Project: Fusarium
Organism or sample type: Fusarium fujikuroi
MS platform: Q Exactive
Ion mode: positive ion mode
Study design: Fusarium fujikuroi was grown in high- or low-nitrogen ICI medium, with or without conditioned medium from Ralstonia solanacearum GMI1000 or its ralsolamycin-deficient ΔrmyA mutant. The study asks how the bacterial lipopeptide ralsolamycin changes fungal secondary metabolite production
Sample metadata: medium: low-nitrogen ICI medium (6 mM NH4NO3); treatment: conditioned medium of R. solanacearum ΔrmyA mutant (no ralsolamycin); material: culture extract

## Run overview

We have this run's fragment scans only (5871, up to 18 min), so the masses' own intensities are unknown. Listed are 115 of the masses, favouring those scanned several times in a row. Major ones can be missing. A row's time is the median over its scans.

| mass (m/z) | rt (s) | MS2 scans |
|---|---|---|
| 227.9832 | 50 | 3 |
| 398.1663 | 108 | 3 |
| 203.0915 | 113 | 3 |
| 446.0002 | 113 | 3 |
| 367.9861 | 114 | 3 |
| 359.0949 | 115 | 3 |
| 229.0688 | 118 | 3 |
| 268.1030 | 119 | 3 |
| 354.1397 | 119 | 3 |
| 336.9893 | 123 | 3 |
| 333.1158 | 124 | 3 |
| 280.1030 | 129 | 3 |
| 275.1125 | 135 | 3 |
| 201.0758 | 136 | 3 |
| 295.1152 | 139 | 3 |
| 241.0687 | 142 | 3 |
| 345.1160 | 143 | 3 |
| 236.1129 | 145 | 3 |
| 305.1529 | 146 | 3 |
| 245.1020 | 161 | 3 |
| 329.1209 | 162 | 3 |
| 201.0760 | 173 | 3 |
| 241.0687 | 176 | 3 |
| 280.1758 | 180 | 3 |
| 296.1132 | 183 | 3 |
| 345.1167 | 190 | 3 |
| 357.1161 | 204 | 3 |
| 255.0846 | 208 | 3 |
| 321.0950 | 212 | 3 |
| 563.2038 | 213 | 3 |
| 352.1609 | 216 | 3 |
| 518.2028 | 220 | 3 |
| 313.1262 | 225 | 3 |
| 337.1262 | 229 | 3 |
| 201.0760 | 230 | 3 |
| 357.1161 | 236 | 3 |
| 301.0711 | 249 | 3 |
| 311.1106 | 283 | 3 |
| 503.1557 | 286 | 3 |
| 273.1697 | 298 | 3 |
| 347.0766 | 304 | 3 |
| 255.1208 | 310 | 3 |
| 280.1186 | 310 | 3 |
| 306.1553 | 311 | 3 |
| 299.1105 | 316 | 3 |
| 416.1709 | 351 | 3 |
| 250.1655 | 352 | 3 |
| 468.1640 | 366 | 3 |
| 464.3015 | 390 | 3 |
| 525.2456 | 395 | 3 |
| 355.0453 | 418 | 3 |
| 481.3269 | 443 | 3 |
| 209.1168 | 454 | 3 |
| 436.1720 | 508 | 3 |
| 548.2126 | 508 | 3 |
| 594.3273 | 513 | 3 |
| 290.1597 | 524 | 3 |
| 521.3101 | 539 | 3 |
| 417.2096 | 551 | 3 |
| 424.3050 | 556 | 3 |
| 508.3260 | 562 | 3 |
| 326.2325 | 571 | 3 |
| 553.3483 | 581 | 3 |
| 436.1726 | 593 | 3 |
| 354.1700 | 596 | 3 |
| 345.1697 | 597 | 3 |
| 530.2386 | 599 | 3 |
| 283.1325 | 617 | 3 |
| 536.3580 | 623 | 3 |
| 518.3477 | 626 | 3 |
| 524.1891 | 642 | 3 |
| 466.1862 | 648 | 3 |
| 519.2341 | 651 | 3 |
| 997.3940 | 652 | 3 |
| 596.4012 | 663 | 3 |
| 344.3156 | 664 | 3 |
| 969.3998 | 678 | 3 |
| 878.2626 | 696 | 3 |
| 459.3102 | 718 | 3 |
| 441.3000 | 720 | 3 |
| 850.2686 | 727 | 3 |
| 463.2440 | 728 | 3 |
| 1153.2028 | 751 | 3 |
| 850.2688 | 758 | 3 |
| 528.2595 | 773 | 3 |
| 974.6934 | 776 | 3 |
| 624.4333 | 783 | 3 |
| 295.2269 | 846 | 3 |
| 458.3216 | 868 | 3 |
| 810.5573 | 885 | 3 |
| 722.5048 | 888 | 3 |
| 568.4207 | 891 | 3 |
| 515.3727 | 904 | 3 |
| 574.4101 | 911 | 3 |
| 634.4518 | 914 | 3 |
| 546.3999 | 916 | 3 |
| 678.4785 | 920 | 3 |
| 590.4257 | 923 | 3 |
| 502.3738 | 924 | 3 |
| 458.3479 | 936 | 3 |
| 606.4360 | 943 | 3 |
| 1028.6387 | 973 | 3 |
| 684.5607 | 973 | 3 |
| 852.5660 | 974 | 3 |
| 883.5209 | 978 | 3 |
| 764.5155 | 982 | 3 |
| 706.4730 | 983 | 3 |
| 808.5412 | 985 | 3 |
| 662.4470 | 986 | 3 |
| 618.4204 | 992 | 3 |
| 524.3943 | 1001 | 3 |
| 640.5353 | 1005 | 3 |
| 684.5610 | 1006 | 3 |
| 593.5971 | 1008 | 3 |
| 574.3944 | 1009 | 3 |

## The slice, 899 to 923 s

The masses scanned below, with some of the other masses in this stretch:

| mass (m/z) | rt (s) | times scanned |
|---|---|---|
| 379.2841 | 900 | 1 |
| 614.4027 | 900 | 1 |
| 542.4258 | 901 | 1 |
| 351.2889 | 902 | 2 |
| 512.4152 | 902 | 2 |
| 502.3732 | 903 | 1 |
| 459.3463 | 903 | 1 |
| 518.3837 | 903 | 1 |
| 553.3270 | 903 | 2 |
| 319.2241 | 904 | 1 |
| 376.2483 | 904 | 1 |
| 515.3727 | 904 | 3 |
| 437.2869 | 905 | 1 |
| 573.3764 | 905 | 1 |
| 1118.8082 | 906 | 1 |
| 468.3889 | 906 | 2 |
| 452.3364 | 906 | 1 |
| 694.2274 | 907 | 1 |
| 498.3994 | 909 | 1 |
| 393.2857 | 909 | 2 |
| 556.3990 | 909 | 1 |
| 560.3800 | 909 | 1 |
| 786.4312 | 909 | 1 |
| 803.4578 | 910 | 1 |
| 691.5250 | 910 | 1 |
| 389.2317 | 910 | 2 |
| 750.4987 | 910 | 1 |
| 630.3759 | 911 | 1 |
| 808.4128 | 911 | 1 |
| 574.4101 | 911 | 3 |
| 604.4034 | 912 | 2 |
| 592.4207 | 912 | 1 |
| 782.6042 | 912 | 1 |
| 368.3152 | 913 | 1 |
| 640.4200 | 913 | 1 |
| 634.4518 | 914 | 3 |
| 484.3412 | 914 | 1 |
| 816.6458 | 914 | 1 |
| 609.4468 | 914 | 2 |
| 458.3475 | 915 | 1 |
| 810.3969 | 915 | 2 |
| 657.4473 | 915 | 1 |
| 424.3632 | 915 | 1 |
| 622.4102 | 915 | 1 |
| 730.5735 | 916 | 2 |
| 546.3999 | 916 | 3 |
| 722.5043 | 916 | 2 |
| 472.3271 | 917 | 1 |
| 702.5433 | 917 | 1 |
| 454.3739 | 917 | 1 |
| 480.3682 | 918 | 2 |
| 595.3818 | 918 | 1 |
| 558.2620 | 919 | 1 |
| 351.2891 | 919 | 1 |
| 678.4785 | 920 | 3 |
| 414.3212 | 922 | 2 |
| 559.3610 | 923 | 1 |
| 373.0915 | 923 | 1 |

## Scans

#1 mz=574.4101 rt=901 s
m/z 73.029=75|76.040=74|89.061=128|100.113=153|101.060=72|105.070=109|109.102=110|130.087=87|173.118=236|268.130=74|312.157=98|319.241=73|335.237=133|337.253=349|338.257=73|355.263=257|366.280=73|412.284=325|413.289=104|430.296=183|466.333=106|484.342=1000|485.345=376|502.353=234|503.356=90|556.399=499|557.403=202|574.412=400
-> Assigned product ions: 556.399 C34H54NO5+, 484.342 C30H46NO4+. Ion formula probably C34H56NO6+.

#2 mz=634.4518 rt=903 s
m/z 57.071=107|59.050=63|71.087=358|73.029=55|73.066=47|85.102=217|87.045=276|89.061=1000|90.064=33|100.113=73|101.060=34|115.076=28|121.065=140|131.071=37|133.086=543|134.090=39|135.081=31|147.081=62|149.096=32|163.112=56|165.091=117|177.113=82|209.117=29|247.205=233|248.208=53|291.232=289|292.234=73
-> Assigned product ions: 133.086 C6H13O3+, 89.061 C4H9O2+, 71.087 C5H11+. The ion is C33H64NO10+.

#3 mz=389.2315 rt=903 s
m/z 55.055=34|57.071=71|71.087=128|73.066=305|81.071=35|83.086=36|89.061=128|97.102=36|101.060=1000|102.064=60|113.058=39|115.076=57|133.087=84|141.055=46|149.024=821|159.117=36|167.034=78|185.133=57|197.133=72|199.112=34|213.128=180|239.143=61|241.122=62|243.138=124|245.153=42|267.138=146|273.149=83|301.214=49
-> C23H33O5+; most likely C23H32O5 as [M+H]+. No structure assigned.

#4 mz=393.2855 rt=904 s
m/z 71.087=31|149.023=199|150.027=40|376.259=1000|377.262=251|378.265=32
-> Assigned ions: 376.259 C21H34N3O3+, 149.023 C8H5O3+. Ion formula probably C21H37N4O3+.
Possible structures for C21H33N3O3 [M+NH4]+ (probability): CC(C)(C)C(=O)Nc1cc(NC(=O)C(C)(C)C)cc(NC(=O)C(C)(C)C)c1, p=0.25; none of these, p=0.75

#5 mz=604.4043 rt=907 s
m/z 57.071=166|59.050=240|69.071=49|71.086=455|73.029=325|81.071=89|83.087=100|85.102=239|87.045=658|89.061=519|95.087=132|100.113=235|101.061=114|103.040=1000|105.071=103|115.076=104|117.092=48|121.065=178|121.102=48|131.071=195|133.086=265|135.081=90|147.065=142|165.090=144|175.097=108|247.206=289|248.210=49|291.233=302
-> Fragment formulas: 103.040 C4H7O3+, 87.045 C4H7O2+. The ion is C31H58NO10+.

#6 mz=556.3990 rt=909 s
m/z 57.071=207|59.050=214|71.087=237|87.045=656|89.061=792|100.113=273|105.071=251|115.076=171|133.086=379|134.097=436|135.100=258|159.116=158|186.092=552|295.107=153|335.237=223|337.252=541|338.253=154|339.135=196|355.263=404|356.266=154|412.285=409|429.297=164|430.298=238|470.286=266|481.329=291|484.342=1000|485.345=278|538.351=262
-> Fragments with one fitting formula: 134.097 C9H12N+, 133.086 C6H13O3+, 100.113 C6H14N+, 89.061 C4H9O2+, 87.045 C4H7O2+.

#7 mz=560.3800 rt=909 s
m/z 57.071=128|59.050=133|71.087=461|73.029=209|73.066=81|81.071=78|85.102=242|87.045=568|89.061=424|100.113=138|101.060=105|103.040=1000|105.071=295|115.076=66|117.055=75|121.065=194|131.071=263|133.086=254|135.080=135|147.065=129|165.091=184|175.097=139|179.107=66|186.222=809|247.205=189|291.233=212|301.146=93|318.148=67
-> Assigned product ions: 186.222 C12H28N+, 103.040 C4H7O3+, 87.045 C4H7O2+. The ion is C29H54NO9+.

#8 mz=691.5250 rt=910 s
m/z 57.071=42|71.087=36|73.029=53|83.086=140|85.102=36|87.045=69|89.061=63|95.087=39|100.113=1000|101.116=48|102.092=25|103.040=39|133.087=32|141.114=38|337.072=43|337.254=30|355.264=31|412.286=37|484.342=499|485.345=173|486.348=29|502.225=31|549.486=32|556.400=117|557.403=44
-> Fragments with one fitting formula: 100.113 C6H14N+, 89.061 C4H9O2+, 87.045 C4H7O2+, 83.086 C6H11+, 73.029 C3H5O2+.

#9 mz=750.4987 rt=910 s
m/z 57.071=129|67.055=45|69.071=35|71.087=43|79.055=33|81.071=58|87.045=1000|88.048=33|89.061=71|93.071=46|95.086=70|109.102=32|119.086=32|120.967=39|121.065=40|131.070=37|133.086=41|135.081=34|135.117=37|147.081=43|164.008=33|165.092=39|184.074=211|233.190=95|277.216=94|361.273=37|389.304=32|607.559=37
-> Fragments: 277.216 C18H29O2+, 233.190 C16H25O+, 95.086 C7H11+, 89.061 C4H9O2+, 87.045 C4H7O2+, 57.071 C4H9+. [M+NH4]+ of C38H68O13; a weak lead is CCCCCCCCc1ccc(OCCOCCOCCOCCOCCOCCOCCOCCOCCOCCOCCOC(C)=O)cc1 or something close to it.
Possible structures for C38H68O13 [M+NH4]+ (probability): CCCCCCCCc1ccc(OCCOCCOCCOCCOCCOCCOCCOCCOCCOCCOCCOC(C)=O)cc1, p=0.29; none of these, p=0.71

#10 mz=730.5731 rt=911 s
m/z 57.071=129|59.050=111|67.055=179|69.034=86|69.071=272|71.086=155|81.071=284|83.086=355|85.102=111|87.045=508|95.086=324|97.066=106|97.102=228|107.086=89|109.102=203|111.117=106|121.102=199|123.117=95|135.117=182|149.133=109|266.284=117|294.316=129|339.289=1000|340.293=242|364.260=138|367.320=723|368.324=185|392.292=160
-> Assigned ions: 367.320 C23H43O3+, 339.289 C21H39O3+, 87.045 C4H7O2+. The ion is C41H81NO7P+. Likely class: Glycerophospholipids.

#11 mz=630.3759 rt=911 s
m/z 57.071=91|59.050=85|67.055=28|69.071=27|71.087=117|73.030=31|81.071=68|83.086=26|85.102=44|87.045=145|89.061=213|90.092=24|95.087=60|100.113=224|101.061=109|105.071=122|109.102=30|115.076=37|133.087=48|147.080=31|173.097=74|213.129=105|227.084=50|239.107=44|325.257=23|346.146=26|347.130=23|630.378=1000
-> C34H57KNO7+; most likely C34H57NO7 as [M+K]+. No structure assigned. Another ion of the same compound would help confirm this.

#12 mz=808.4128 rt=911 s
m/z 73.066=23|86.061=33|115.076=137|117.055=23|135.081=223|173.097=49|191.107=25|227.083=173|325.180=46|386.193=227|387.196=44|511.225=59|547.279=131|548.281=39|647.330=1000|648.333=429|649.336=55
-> Fragments with one fitting formula: 135.081 C9H11O+, 115.076 C6H11O2+.

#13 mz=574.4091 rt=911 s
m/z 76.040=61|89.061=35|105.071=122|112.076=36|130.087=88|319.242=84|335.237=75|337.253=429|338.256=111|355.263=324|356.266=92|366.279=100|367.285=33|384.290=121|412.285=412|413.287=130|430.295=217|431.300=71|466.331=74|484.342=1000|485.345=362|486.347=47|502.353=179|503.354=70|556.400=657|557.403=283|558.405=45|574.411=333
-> Assigned ions: 556.400 C34H54NO5+, 484.342 C30H46NO4+. Ion formula probably C34H56NO6+.

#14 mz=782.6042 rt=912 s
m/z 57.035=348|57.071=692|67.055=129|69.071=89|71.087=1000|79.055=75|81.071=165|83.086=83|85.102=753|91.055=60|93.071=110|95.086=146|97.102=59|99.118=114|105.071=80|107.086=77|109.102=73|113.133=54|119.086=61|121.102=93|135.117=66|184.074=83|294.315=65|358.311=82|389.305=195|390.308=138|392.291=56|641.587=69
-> Assigned product ions: 85.102 C6H13+, 71.087 C5H11+. Ion formula probably C45H85NO7P+.

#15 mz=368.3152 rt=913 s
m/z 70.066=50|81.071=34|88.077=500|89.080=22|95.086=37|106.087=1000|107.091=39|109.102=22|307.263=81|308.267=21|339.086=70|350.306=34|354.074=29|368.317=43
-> Assigned ions: 307.263 C20H35O2+, 106.087 C4H12NO2+, 88.077 C4H10NO+. Tentatively the lipid FA 18:2 amide of diethanolamine (C22H41NO3, [M+H]+).

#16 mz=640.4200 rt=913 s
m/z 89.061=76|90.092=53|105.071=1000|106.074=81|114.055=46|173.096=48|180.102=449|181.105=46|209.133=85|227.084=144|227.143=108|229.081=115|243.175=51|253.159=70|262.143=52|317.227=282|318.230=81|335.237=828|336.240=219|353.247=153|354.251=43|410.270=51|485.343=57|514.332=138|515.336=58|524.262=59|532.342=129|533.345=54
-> Fragments with one fitting formula: 105.071 C8H9+, 90.092 C4H12NO+, 89.061 C4H9O2+.

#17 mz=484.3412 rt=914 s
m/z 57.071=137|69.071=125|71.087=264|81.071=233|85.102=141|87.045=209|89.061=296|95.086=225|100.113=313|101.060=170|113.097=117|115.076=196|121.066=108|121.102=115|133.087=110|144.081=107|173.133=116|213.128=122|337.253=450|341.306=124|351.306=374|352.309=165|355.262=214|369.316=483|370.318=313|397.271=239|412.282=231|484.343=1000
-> Fragments with one fitting formula: 100.113 C6H14N+, 95.086 C7H11+, 89.061 C4H9O2+, 81.071 C6H9+, 71.087 C5H11+.

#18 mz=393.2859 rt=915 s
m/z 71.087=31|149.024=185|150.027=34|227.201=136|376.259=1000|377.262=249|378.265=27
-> Assigned product ions: 376.259 C21H34N3O3+, 227.201 C14H27O2+, 149.024 C8H5O3+. Ion formula probably C21H37N4O3+.
Possible structures for C21H33N3O3 [M+NH4]+ (probability): CC(C)(C)C(=O)Nc1cc(NC(=O)C(C)(C)C)cc(NC(=O)C(C)(C)C)c1, p=0.25; none of these, p=0.75

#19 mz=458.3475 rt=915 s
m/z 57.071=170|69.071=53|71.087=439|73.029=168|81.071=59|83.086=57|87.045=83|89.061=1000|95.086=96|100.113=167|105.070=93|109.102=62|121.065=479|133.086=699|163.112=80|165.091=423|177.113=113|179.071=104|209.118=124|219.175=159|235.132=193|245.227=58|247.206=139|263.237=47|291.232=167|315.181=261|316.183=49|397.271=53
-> Assigned ions: 121.065 C8H9O+, 71.087 C5H11+. The ion is C25H48NO6+.

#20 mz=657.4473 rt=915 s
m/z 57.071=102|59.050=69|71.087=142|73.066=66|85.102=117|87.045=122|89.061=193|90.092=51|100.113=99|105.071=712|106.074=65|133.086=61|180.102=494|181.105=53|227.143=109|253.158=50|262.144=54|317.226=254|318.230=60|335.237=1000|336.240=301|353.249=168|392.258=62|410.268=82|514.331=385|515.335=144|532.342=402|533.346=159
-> Fragments with one fitting formula: 105.071 C8H9+, 100.113 C6H14N+, 89.061 C4H9O2+, 87.045 C4H7O2+, 85.102 C6H13+. Candidate ion formulas, none certain: C38H61N2O7+ 0.29.

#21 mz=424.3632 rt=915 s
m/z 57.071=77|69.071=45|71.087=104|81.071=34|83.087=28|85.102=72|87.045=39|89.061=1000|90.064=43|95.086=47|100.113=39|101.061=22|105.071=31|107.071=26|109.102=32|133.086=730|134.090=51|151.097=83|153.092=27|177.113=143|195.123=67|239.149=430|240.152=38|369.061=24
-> Fragments: 239.149 C10H23O6+, 151.097 C6H15O4+, 71.087 C5H11+, 57.071 C4H9+. [M+NH4]+ of C22H46O6; probably Laureth-5, CCCCCCCCCCCCOCCOCCOCCOCCOCCO or a near isomer.

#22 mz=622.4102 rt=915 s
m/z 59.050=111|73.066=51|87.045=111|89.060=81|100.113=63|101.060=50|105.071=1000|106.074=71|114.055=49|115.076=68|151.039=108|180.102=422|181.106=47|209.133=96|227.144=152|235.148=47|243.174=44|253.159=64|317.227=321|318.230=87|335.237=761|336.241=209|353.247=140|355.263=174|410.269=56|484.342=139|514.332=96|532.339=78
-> Fragments with one fitting formula: 115.076 C6H11O2+, 105.071 C8H9+, 100.113 C6H14N+, 89.060 C4H9O2+, 87.045 C4H7O2+. Candidate ion formulas, none certain: C38H56NO6+ 0.64.

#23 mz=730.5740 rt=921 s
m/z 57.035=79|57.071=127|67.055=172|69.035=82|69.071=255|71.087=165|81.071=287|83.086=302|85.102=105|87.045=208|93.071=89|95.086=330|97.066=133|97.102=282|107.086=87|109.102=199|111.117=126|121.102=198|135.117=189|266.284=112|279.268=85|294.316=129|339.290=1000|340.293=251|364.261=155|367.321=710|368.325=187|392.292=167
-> Assigned product ions: 367.321 C23H43O3+, 339.290 C21H39O3+, 95.086 C7H11+. The ion is C41H81NO7P+.

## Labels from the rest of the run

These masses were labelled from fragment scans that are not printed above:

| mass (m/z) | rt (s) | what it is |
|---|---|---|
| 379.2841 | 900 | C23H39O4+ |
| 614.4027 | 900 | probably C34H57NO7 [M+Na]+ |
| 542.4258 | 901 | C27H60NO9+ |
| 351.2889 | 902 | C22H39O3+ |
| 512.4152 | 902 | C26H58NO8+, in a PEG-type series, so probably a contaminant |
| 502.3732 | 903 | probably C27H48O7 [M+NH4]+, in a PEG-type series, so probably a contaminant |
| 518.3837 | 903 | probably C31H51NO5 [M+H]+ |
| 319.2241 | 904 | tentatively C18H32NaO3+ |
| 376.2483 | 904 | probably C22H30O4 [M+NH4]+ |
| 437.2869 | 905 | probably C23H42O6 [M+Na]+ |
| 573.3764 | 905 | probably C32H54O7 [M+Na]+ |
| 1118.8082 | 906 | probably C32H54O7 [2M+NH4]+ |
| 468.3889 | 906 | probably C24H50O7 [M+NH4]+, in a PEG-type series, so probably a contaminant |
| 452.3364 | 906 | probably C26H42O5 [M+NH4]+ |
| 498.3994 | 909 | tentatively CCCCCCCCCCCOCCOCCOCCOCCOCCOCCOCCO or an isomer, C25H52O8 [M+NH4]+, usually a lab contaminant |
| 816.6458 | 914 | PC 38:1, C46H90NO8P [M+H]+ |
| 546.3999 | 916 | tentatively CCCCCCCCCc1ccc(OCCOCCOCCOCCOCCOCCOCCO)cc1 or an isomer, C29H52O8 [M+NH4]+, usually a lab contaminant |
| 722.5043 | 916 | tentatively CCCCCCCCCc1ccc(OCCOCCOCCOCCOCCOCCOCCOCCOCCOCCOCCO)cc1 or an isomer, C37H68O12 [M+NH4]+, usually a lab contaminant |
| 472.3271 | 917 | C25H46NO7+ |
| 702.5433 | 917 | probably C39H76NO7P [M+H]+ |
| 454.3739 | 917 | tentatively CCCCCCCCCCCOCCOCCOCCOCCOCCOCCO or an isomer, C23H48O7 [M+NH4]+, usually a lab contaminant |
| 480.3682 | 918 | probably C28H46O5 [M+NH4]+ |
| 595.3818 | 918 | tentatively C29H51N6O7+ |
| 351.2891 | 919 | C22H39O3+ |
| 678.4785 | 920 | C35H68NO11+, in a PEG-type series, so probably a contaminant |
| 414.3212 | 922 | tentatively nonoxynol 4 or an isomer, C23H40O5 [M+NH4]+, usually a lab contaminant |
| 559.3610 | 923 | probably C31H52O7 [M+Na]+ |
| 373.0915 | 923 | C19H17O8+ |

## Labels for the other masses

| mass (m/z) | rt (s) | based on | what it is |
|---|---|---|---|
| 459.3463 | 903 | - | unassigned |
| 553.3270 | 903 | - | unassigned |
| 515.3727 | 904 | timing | probably [M+H-2H2O]+ of the molecule that gives 1118.8082 (C32H54O7) |
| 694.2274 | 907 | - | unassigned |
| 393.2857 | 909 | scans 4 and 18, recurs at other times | tentatively C21H37N4O3+ (perhaps background, or a peak's tail) |
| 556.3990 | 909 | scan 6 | unassigned |
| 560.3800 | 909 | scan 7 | C29H54NO9+ |
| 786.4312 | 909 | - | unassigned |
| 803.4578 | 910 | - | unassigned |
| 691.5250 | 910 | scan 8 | unassigned |
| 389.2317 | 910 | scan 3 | probably C23H32O5 [M+H]+ |
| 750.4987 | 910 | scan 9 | tentatively CCCCCCCCc1ccc(OCCOCCOCCOCCOCCOCCOCCOCCOCCOCCOCCOC(C)=O)cc1 or an isomer, C38H68O13 [M+NH4]+, usually a lab contaminant |
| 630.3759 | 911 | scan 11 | probably C34H57NO7 [M+K]+ |
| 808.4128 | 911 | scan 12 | unassigned |
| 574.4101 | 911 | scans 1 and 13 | tentatively C34H56NO6+ |
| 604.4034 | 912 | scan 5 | C31H58NO10+ |
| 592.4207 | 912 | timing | probably [M+H]+ of the molecule that gives 630.3759 (C34H57NO7) |
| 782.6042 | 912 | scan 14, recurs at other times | tentatively C45H85NO7P+ (perhaps background, or a peak's tail) |
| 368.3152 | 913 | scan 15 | tentatively FA 18:2 amide of diethanolamine, C22H41NO3 [M+H]+, usually a lab contaminant |
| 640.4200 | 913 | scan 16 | unassigned |
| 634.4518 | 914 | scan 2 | C33H64NO10+, in a PEG-type series, so probably a contaminant |
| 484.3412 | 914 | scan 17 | unassigned |
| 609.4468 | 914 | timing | probably [M+NH4]+ of the molecule that gives 630.3759 (C34H57NO7) |
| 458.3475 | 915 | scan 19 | C25H48NO6+ |
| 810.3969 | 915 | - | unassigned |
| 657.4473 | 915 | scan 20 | unassigned |
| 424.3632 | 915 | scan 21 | likely Laureth-5 or an isomer, C22H46O6 [M+NH4]+, usually a lab contaminant |
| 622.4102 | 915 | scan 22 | unassigned |
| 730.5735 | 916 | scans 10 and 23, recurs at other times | C41H81NO7P+ (perhaps background, or a peak's tail) |
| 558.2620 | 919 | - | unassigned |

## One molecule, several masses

- At 906 s, 2 masses probably come from one molecule, C32H54O7: 1118.8082 [2M+NH4]+ and 515.3727 [M+H-2H2O]+.
- At 911 s, 3 masses probably come from one molecule, C34H57NO7: 630.3759 [M+K]+, 592.4207 [M+H]+ and 609.4468 [M+NH4]+.